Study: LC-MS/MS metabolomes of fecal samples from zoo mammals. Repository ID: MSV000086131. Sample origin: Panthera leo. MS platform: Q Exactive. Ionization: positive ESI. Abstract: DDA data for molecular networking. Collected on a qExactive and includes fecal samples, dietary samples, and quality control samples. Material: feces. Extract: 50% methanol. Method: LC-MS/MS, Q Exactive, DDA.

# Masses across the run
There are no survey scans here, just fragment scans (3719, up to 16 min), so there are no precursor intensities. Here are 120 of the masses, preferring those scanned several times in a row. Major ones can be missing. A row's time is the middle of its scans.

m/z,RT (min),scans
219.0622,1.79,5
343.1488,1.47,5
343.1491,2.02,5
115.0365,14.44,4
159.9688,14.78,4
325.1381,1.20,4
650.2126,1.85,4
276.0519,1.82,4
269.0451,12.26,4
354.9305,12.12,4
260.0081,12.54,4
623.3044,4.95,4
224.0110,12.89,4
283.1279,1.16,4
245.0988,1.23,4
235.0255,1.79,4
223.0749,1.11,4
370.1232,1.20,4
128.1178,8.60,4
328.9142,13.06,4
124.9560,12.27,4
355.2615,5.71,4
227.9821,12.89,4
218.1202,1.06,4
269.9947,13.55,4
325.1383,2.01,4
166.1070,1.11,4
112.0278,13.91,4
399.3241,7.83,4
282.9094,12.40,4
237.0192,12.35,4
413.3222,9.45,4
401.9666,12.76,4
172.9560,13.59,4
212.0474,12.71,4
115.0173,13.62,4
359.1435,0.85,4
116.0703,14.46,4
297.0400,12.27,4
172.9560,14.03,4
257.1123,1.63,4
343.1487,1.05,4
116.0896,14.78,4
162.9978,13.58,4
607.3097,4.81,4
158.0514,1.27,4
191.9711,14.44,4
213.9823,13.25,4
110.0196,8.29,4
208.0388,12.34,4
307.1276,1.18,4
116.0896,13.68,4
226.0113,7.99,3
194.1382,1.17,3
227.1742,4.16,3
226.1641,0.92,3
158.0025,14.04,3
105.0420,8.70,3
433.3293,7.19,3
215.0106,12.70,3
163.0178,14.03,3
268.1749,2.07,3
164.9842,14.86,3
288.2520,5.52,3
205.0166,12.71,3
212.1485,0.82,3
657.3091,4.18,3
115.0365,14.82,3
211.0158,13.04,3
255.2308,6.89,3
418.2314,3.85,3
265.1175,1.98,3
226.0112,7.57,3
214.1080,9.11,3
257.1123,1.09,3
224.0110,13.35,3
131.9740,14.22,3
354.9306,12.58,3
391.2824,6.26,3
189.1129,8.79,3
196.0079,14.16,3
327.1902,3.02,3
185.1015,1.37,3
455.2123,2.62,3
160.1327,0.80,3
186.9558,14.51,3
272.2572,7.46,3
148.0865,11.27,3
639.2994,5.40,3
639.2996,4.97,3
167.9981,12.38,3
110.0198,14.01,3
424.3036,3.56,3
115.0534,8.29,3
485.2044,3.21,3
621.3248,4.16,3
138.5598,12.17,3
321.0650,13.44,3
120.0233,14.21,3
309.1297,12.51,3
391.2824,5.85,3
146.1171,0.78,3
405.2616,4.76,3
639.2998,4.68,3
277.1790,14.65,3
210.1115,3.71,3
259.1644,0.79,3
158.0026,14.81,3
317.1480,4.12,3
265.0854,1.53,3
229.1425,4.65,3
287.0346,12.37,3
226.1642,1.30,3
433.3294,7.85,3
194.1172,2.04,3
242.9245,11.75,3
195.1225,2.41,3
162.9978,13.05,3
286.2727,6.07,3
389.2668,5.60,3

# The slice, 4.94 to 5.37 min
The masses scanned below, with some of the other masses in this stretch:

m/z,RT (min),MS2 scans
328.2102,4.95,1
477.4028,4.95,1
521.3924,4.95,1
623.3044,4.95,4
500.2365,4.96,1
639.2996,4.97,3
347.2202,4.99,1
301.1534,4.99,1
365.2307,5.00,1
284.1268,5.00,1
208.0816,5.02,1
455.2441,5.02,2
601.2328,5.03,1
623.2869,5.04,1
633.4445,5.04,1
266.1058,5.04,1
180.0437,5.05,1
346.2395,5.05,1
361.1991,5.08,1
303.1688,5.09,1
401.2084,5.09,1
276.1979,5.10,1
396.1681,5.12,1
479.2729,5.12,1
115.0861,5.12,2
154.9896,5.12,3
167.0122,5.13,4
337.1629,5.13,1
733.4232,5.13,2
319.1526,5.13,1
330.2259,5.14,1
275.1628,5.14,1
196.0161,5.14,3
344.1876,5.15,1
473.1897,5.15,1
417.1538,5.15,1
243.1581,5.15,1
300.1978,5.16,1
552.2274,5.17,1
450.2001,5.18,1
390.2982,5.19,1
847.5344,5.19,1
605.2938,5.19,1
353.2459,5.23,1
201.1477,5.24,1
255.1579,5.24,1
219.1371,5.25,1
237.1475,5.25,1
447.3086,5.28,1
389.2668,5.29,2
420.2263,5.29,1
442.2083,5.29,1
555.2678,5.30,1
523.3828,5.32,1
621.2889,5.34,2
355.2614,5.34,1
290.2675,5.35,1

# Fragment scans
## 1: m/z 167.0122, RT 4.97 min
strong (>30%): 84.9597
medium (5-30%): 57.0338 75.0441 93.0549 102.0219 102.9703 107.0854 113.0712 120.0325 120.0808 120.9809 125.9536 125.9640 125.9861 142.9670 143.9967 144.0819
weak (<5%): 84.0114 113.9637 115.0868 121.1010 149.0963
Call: Probably not a sample metabolite as such: calcium adduct ion, CaC5H7N2O2+.

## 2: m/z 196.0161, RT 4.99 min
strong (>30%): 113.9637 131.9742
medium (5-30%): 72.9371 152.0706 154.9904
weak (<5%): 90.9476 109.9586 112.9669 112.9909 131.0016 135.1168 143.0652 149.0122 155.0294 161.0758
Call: Probably not a sample metabolite as such: iron adduct ion, FeC6H10N3O+.

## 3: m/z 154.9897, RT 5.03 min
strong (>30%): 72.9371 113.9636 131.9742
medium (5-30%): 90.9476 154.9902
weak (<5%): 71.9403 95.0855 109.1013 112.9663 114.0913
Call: Reads as inorganic or metal-containing ion.

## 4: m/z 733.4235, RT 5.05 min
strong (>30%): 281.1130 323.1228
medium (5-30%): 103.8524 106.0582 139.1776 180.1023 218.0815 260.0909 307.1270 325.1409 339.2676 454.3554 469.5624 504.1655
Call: Tentative formulas, best first: C39H61N2O11+, score 0.11.

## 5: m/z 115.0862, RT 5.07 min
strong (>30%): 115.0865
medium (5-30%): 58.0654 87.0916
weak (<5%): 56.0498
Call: Tentatively 1,3-Dimethyl-2-imidazolidinone, CN1CCN(C)C1=O (C5H10N2O, [M+H]+).
Structure candidates for C5H10N2O [M+H]+, most likely first:
  1,3-Dimethyl-2-imidazolidinone, CN1CCN(C)C1=O: 68%
  1-methylpiperazin-2-one, CN1CCNCC1=O: 7%
  none of these: 25%
Fragment ions:
  115.0865 precursor
  87.0916 C4H11N2+ (CO lost)
  58.0654 C3H8N+ (C2H3NO lost)
  56.0498 C3H6N+ (C2H5NO lost)

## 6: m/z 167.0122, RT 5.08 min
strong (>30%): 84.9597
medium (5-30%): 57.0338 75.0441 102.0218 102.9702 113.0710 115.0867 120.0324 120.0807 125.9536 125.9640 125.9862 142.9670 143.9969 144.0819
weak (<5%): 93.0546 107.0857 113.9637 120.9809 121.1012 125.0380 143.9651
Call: Probably not a sample metabolite as such: calcium adduct ion, CaC5H7N2O2+.

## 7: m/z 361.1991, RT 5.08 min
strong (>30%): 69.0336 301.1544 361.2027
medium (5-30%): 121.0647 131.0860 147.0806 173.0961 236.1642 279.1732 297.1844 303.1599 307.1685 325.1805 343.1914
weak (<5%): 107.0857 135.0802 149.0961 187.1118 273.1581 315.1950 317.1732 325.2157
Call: Ion C21H29O5+, likely [M+H]+ of C21H28O5; structure open.

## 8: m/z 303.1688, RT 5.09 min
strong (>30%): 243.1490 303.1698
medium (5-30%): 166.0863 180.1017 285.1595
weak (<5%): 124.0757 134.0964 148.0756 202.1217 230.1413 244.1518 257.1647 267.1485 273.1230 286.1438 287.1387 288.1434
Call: Tentatively CCC1=C(C)C(=O)NC1=Cc1[nH]c(C)c(CCC(=O)O)c1C or a related isomer (C17H22N2O3, [M+H]+). Class: Tetrapyrroles and derivatives.
Structure candidates for C17H22N2O3 [M+H]+, most likely first:
  CCC1=C(C)C(=O)NC1=Cc1[nH]c(C)c(CCC(=O)O)c1C: 29%
  CCC1=C(CC)C(=Cc2[nH]cc(CCC(=O)O)c2C)NC1=O: 5%
  CCC1=C(C)C(=O)NC1=Cc1cc(C)c(CCCC(=O)O)[nH]1: 4%
  none of these: 62%
Fragment ions:
  303.1698 precursor
  285.1595 C17H21N2O2+ (H2O lost)
  243.1490 C15H19N2O+ (C2H4O2 lost)
  180.1017 C10H14NO2+ (C7H9NO lost)
  166.0863 C9H12NO2+ (C8H11NO lost)
  148.0756 C9H10NO+ (C8H13NO2 lost)
  124.0757 C7H10NO+ (C10H13NO2 lost)

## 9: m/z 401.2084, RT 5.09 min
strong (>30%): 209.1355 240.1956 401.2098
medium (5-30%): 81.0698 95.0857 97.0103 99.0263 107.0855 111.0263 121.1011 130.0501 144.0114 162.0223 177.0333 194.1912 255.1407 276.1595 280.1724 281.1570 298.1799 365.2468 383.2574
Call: Tentative composition C19H33N2O5S+. This scan alone may not settle the call.
Fragment ions:
  401.2098 precursor
  298.1799 C19H24NO2+
  281.1570 C16H25O2S+ (C3H8N2O3 lost)
  280.1724 C16H26NOS+ (C3H7NO4 lost)
  276.1595 C16H22NO3+
  255.1407 C14H23O2S+ (C5H10N2O3 lost)
  240.1956 C14H26NO2+ (C5H7NO3S lost)
  209.1355 C13H21S+ (C6H12N2O5 lost)
  194.1912 C13H24N+
  162.0223 C5H8NO3S+
  144.0114 C5H6NO2S+
  130.0501 C5H8NO3+
  121.1011 C9H13+
  111.0263 C6H7S+
  107.0855 C8H11+
  99.0263 C5H7S+
  97.0103 C5H5S+
  95.0857 C7H11+
  81.0698 C6H9+

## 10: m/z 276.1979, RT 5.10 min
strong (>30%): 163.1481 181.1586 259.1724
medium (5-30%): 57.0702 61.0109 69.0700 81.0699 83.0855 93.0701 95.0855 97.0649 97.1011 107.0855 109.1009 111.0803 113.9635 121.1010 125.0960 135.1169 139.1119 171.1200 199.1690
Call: Mass differences fit NH3 to 259.1724. Tentative formulas, best first: C14H30NO2S+, score 0.86. The first would be C14H29NO2S as [M+H]+. If C14H30NO2S+: fragments: 259.1724 C14H27O2S+, 199.1690 C12H23O2+, 181.1586 C12H21O+, 171.1200 C10H19S+, 163.1481 C12H19+, 139.1119 C9H15O+, 135.1169 C10H15+, 125.0960 C8H13O+, 121.1010 C9H13+, 111.0803 C7H11O+, 109.1009 C8H13+, 107.0855 C8H11+, 97.1011 C7H13+, 97.0649 C6H9O+, 95.0855 C7H11+, 93.0701 C7H9+, 83.0855 C6H11+, 81.0699 C6H9+, 69.0700 C5H9+, 61.0109 C2H5S+, 57.0702 C4H9+.

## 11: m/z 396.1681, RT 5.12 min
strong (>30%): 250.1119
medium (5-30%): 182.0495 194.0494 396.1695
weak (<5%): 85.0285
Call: Ion C17H26N5O4S+, likely [M+H]+ of C17H25N5O4S; structure open. Class: Purine nucleosides.
Fragment ions:
  396.1695 precursor
  250.1119 C11H16N5S+ (C6H10O4 lost)
  194.0494 C7H8N5S+
  182.0495 C6H8N5S+

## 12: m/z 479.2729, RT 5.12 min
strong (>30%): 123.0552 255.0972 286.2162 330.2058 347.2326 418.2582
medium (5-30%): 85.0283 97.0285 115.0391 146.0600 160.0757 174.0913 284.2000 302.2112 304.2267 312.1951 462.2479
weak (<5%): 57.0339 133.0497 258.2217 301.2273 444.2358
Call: The ion is C25H39N2O7+.
Fragment ions:
  462.2479 C25H36NO7+ (NH3 lost)
  418.2582 C24H36NO5+ (CH3NO2 lost)
  347.2326 C20H31N2O3+ (C5H8O4 lost)
  330.2058 C20H28NO3+ (C5H11NO4 lost)
  312.1951 C20H26NO2+ (C5H13NO5 lost)
  304.2267 C19H30NO2+ (C6H9NO5 lost)
  302.2112 C19H28NO2+ (C6H11NO5 lost)
  301.2273 C19H29N2O+ (C6H10O6 lost)
  286.2162 C19H28NO+ (C6H11NO6 lost)
  284.2000 C19H26NO+ (C6H13NO6 lost)
  258.2217 C18H28N+
  255.0972 C11H15N2O5+
  174.0913 C11H12NO+
  160.0757 C10H10NO+
  146.0600 C9H8NO+
  133.0497 C5H9O4+
  123.0552 C6H7N2O+
  115.0391 C5H7O3+
  97.0285 C5H5O2+
  85.0283 C4H5O2+
  57.0339 C3H5O+

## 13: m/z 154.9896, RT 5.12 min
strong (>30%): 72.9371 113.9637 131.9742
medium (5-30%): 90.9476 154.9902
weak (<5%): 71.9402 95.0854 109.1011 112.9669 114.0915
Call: Reads as inorganic or metal-containing ion.

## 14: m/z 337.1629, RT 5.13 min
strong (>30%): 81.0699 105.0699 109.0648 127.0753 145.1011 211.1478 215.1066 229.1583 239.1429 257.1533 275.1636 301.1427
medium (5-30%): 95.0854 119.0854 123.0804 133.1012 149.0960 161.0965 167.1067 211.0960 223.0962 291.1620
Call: Ion C18H25O6+, likely [M+H]+ of C18H24O6; structure open.
Structure candidates for C18H24O6 [M+H]+, most likely first:
  CC1C2OC(=O)C3C(=O)C(C)(O)OC2C2CCCCC2C1(C)C3=O: 9%
  CCCC1C2=C(CCC3=C(CC1CC)C(=O)OC3O)C(O)OC2=O: 4%
  none of these: 87%
Fragment ions:
  301.1427 C18H21O4+ (2 H2O lost)
  275.1636 C17H23O3+ (CH2O3 lost)
  257.1533 C17H21O2+ (CH4O4 lost)
  239.1429 C17H19O+
  229.1583 C16H21O+ (C2H4O5 lost)
  223.0962 C12H15O4+ (C6H10O2 lost)
  215.1066 C14H15O2+ (C4H10O4 lost)
  211.1478 C16H19+ (C2H6O6 lost)
  211.0960 C11H15O4+ (C7H10O2 lost)
  167.1067 C10H15O2+ (C8H10O4 lost)
  161.0965 C11H13O+ (C7H12O5 lost)
  149.0960 C10H13O+ (C8H12O5 lost)
  145.1011 C11H13+ (C7H12O6 lost)
  133.1012 C10H13+
  127.0753 C7H11O2+
  123.0804 C8H11O+
  119.0854 C9H11+
  109.0648 C7H9O+
  105.0699 C8H9+
  95.0854 C7H11+
  81.0699 C6H9+

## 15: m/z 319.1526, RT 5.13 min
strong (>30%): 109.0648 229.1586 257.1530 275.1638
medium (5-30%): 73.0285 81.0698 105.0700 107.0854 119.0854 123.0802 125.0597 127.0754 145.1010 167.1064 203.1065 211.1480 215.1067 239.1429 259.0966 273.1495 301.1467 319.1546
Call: Comes out with scan 14, and the two masses fit one molecule, C18H24O6, as [M+H]+ there and [M+H-H2O]+ here. The ion is then C18H23O5+.
Fragment ions:
  319.1546 precursor
  275.1638 C17H23O3+ (CO2 lost)
  259.0966 C15H15O4+ (C3H8O lost)
  257.1530 C17H21O2+ (CH2O3 lost)
  239.1429 C17H19O+ (CH4O4 lost)
  229.1586 C16H21O+ (C2H2O4 lost)
  215.1067 C14H15O2+ (C4H8O3 lost)
  211.1480 C16H19+ (C2H4O5 lost)
  203.1065 C13H15O2+ (C5H8O3 lost)
  167.1064 C10H15O2+ (C8H8O3 lost)
  145.1010 C11H13+ (C7H10O5 lost)
  127.0754 C7H11O2+ (C11H12O3 lost)
  125.0597 C7H9O2+ (C11H14O3 lost)
  123.0802 C8H11O+ (C10H12O4 lost)
  119.0854 C9H11+
  109.0648 C7H9O+
  107.0854 C8H11+
  105.0700 C8H9+
  81.0698 C6H9+
  73.0285 C3H5O2+

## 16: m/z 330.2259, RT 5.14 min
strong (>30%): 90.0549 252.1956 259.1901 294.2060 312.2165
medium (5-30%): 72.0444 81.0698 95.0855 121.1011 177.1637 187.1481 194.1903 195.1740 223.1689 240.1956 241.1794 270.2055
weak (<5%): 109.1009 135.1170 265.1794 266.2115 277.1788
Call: Ion C17H32NO5+, likely [M+H]+ of C17H31NO5; structure open. Class: Carboxylic acids and derivatives.
Structure candidates for C17H31NO5 [M+H]+, most likely first:
  O=C(O)CCCCCCCCCCCCC(=O)NCCC(=O)O (in silico): 21%
  none of these: 79%
Fragment ions:
  312.2165 C17H30NO4+ (H2O lost)
  294.2060 C17H28NO3+ (2 H2O lost)
  270.2055 C15H28NO3+ (C2H4O2 lost)
  259.1901 C14H27O4+ (C3H5NO lost)
  252.1956 C15H26NO2+ (C2H6O3 lost)
  241.1794 C14H25O3+ (C3H7NO2 lost)
  240.1956 C14H26NO2+ (C3H6O3 lost)
  223.1689 C14H23O2+ (C3H9NO3 lost)
  195.1740 C13H23O+ (C4H9NO4 lost)
  194.1903 C13H24N+ (C4H8O5 lost)
  187.1481 C14H19+
  177.1637 C13H21+ (C4H11NO5 lost)
  121.1011 C9H13+
  95.0855 C7H11+
  90.0549 C3H8NO2+
  81.0698 C6H9+
  72.0444 C3H6NO+

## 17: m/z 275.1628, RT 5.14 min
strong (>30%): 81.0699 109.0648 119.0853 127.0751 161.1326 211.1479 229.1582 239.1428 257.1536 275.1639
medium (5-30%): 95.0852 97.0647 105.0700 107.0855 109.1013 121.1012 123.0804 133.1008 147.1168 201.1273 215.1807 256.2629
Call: The ion is C17H23O3+.
Fragment ions:
  275.1639 precursor
  257.1536 C17H21O2+ (H2O lost)
  239.1428 C17H19O+ (2 H2O lost)
  229.1582 C16H21O+ (CH2O2 lost)
  211.1479 C16H19+ (CH2O2 + H2O lost)
  201.1273 C14H17O+ (C3H6O2 lost)
  161.1326 C12H17+ (C5H6O3 lost)
  147.1168 C11H15+ (C6H8O3 lost)
  133.1008 C10H13+ (C7H10O3 lost)
  127.0751 C7H11O2+ (C10H12O lost)
  123.0804 C8H11O+ (C9H12O2 lost)
  121.1012 C9H13+ (C8H10O3 lost)
  119.0853 C9H11+ (C8H12O3 lost)
  109.1013 C8H13+ (C9H10O3 lost)
  109.0648 C7H9O+ (C10H14O2 lost)
  107.0855 C8H11+ (C9H12O3 lost)
  105.0700 C8H9+ (C9H14O3 lost)
  97.0647 C6H9O+ (C11H14O2 lost)
  95.0852 C7H11+ (C10H12O3 lost)
  81.0699 C6H9+ (C11H14O3 lost)

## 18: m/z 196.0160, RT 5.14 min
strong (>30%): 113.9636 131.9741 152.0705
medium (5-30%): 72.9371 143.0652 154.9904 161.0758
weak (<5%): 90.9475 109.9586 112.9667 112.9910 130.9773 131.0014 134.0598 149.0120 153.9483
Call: Probably not a sample metabolite as such: iron adduct ion, FeC6H10N3O+.

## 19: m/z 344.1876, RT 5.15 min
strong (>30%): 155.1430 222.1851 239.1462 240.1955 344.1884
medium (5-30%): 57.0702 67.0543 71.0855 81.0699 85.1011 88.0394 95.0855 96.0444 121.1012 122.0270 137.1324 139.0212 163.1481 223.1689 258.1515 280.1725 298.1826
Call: Ion C17H30NO4S+, likely [M+H]+ of C17H29NO4S; structure open. Class: Carboxylic acids and derivatives.
Fragment ions:
  344.1884 precursor
  298.1826 C16H28NO2S+ (CH2O2 lost)
  280.1725 C16H26NOS+ (CH2O2 + H2O lost)
  258.1515 C13H24NO2S+ (C4H6O2 lost)
  240.1955 C14H26NO2+ (C3H4O2S lost)
  239.1462 C14H23OS+ (C3H7NO3 lost)
  223.1689 C14H23O2+ (C3H7NO2S lost)
  222.1851 C14H24NO+ (C3H6O3S lost)
  163.1481 C12H19+ (C5H11NO4S lost)
  155.1430 C10H19O+ (C7H11NO3S lost)
  139.0212 C7H7OS+
  137.1324 C10H17+
  122.0270 C3H8NO2S+
  121.1012 C9H13+
  96.0444 C5H6NO+
  95.0855 C7H11+
  88.0394 C3H6NO2+
  85.1011 C6H13+
  81.0699 C6H9+
  71.0855 C5H11+
  67.0543 C5H7+
  57.0702 C4H9+

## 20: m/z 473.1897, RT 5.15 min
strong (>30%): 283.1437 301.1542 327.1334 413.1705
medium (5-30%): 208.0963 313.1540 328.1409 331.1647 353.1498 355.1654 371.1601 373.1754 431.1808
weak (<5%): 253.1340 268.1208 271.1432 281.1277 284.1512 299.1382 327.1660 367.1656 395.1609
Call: Mass differences fit C2H2O to 431.1808, C2H4O2 to 413.1705, C6H10O4 to 327.1334. Tentative formulas, best first: C24H29N2O8+, score 0.81. If C24H29N2O8+: fragment formulas: 431.1808 C22H27N2O7+, 413.1705 C22H25N2O6+, 395.1609 C22H23N2O5+, 373.1754 C20H25N2O5+, 371.1601 C20H23N2O5+, 367.1656 C21H23N2O4+, 355.1654 C20H23N2O4+, 353.1498 C20H21N2O4+, 331.1647 C18H23N2O4+, 327.1334 C18H19N2O4+, 313.1540 C18H21N2O3+, 301.1542 C17H21N2O3+, 299.1382 C17H19N2O3+, 283.1437 C17H19N2O2+, 281.1277 C17H17N2O2+, 271.1432 C16H19N2O2+, 253.1340 C16H17N2O+, 208.0963 C11H14NO3+.

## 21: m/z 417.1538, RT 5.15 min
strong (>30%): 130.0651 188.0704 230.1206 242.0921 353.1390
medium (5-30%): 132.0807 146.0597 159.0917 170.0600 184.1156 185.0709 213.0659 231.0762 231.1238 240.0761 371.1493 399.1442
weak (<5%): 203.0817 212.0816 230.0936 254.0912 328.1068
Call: Ion C23H21N4O4+, likely [M+H]+ of C23H20N4O4; structure open. Class: Carboxylic acids and derivatives.
Structure candidates for C23H20N4O4 [M+H]+, most likely first:
  Cc1cc(=O)c(C(=O)NC(Cc2c[nH]c3ccccc23)C(=O)O)nn1-c1ccccc1 (in silico): 6%
  O=C=NC(Cc1c[nH]c2ccccc12)C(=O)NC(Cc1c[nH]c2ccccc12)C(=O)O: 4%
  none of these: 90%
Fragment ions:
  399.1442 C23H19N4O3+ (H2O lost)
  371.1493 C22H19N4O2+ (CH2O2 lost)
  353.1390 C22H17N4O+ (CH2O2 + H2O lost)
  242.0921 C13H12N3O2+ (C10H9NO2 lost)
  240.0761 C13H10N3O2+ (C10H11NO2 lost)
  231.0762 C12H11N2O3+ (C11H10N2O lost)
  213.0659 C12H9N2O2+
  188.0704 C11H10NO2+
  185.0709 C11H9N2O+
  170.0600 C11H8NO+
  159.0917 C10H11N2+
  146.0597 C9H8NO+
  132.0807 C9H10N+
  130.0651 C9H8N+

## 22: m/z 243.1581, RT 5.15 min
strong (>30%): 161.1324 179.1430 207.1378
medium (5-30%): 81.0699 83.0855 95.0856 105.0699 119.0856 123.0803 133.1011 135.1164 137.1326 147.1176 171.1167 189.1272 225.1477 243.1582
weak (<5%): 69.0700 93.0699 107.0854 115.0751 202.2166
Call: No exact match. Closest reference: Dodecanedioic acid, O=C(O)CCCCCCCCCCC(=O)O ([M+H]+ 231.1591), shifted by +12.0000 (+C). That gives C13H22O4 ([M+H]+). Treat the relationship as a lead only.
Fragment ions:
  243.1582 precursor
  225.1477 C13H21O3+ (H2O lost)
  207.1378 C13H19O2+ (2 H2O lost)
  189.1272 C13H17O+ (3 H2O lost)
  179.1430 C12H19O+ (CH2O2 + H2O lost)
  171.1167 C13H15+
  161.1324 C12H17+
  147.1176 C11H15+
  137.1326 C10H17+ (C3H6O4 lost)
  135.1164 C10H15+ (C3H8O4 lost)
  133.1011 C10H13+
  123.0803 C8H11O+ (C5H12O3 lost)
  119.0856 C9H11+
  115.0751 C6H11O2+ (C7H12O2 lost)
  107.0854 C8H11+ (C5H12O4 lost)
  105.0699 C8H9+
  95.0856 C7H11+ (C6H12O4 lost)
  93.0699 C7H9+ (C6H14O4 lost)
  83.0855 C6H11+ (C7H12O4 lost)
  81.0699 C6H9+ (C7H14O4 lost)
  69.0700 C5H9+ (C8H14O4 lost)

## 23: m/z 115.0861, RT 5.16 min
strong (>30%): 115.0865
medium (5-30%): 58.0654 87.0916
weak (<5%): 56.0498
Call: Tentatively 1,3-Dimethyl-2-imidazolidinone, CN1CCN(C)C1=O (C5H10N2O, [M+H]+).
Structure candidates for C5H10N2O [M+H]+, most likely first:
  1,3-Dimethyl-2-imidazolidinone, CN1CCN(C)C1=O: 68%
  1-methylpiperazin-2-one, CN1CCNCC1=O: 7%
  none of these: 25%
Fragment ions:
  115.0865 precursor
  87.0916 C4H11N2+ (CO lost)
  58.0654 C3H8N+ (C2H3NO lost)
  56.0498 C3H6N+ (C2H5NO lost)

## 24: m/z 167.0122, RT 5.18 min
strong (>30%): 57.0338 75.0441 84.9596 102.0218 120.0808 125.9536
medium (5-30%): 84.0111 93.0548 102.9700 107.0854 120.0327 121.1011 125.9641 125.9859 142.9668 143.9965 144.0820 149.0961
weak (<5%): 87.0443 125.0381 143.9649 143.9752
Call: Reads as inorganic or metal-containing ion. This scan alone may not settle the call.

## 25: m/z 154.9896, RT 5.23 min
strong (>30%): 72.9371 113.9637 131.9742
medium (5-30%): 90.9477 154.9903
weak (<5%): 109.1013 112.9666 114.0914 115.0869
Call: Reads as inorganic or metal-containing ion.

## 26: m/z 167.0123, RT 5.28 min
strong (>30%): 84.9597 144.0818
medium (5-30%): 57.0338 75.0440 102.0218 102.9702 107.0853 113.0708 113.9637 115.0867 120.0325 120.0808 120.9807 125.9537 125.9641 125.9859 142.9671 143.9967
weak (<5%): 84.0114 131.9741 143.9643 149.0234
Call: Probably not a sample metabolite as such: calcium adduct ion, CaC5H7N2O2+.

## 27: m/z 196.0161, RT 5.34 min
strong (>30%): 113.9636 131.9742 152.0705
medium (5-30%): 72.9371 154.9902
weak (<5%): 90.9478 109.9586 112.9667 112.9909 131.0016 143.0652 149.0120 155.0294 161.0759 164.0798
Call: Probably not a sample metabolite as such: iron adduct ion, FeC6H10N3O+.

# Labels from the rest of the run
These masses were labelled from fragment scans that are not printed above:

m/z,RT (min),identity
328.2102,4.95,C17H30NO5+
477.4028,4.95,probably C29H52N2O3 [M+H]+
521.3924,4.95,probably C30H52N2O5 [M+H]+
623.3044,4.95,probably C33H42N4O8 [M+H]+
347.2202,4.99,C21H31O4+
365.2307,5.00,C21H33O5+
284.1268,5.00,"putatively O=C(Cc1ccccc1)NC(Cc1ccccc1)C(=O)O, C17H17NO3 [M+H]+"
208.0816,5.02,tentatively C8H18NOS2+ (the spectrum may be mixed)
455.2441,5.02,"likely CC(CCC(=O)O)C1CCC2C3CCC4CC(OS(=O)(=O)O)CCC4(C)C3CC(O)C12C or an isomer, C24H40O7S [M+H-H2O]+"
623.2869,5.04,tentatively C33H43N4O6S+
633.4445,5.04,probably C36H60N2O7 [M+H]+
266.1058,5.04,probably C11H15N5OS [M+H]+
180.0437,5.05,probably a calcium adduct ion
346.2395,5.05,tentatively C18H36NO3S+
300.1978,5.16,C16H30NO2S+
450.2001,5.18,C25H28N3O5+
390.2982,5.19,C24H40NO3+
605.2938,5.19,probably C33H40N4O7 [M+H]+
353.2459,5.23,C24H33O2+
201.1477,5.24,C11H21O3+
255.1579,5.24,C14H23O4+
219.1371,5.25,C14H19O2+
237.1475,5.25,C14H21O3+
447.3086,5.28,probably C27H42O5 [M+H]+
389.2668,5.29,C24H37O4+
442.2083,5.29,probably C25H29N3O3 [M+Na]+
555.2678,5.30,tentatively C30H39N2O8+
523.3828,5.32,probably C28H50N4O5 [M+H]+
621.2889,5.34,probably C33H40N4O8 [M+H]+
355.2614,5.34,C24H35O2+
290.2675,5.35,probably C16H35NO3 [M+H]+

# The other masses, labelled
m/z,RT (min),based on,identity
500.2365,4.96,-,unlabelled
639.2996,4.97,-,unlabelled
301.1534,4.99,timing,probably [M+NH4]+ of the molecule that gives 284.1268 (putatively O=C(Cc1ccccc1)NC(Cc1ccccc1)C(=O)O)
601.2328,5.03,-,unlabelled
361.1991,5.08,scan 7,probably C21H28O5 [M+H]+
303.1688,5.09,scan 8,"tentatively CCC1=C(C)C(=O)NC1=Cc1[nH]c(C)c(CCC(=O)O)c1C or an isomer, C17H22N2O3 [M+H]+"
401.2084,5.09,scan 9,tentatively C19H33N2O5S+
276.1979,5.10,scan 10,unlabelled
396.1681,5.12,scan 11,probably C17H25N5O4S [M+H]+
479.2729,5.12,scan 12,C25H39N2O7+
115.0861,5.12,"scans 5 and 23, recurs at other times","tentatively 1,3-Dimethyl-2-imidazolidinone, C5H10N2O [M+H]+ (perhaps background, or a peak's tail)"
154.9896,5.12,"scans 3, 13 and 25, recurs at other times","probably an inorganic or metal-containing ion (perhaps background, or a peak's tail)"
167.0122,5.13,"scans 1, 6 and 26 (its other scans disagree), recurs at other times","probably a calcium adduct ion (perhaps background, or a peak's tail)"
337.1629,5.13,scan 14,probably C18H24O6 [M+H]+
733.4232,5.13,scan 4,unlabelled
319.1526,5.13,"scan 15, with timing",probably [M+H-H2O]+ of the molecule that gives 337.1629 (C18H24O6)
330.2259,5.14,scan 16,probably C17H31NO5 [M+H]+
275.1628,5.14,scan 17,C17H23O3+
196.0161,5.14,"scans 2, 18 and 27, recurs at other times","probably an iron adduct ion (perhaps background, or a peak's tail)"
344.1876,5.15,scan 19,probably C17H29NO4S [M+H]+
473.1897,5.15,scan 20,unlabelled
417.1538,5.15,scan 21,probably C23H20N4O4 [M+H]+
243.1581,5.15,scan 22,probably C13H22O4 [M+H]+
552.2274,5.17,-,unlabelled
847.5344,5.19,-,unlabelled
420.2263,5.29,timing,probably [M+H]+ of the molecule that gives 442.2083 (C25H29N3O3)

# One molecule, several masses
- At 5.00 min, 2 masses probably come from one molecule, putatively O=C(Cc1ccccc1)NC(Cc1ccccc1)C(=O)O (C17H17NO3): 284.1268 [M+H]+ and 301.1534 [M+NH4]+.
- At 5.13 min, 2 masses probably come from one molecule, C18H24O6: 337.1629 [M+H]+ and 319.1526 [M+H-H2O]+.
- At 5.29 min, 2 masses probably come from one molecule, C25H29N3O3: 442.2083 [M+Na]+ and 420.2263 [M+H]+.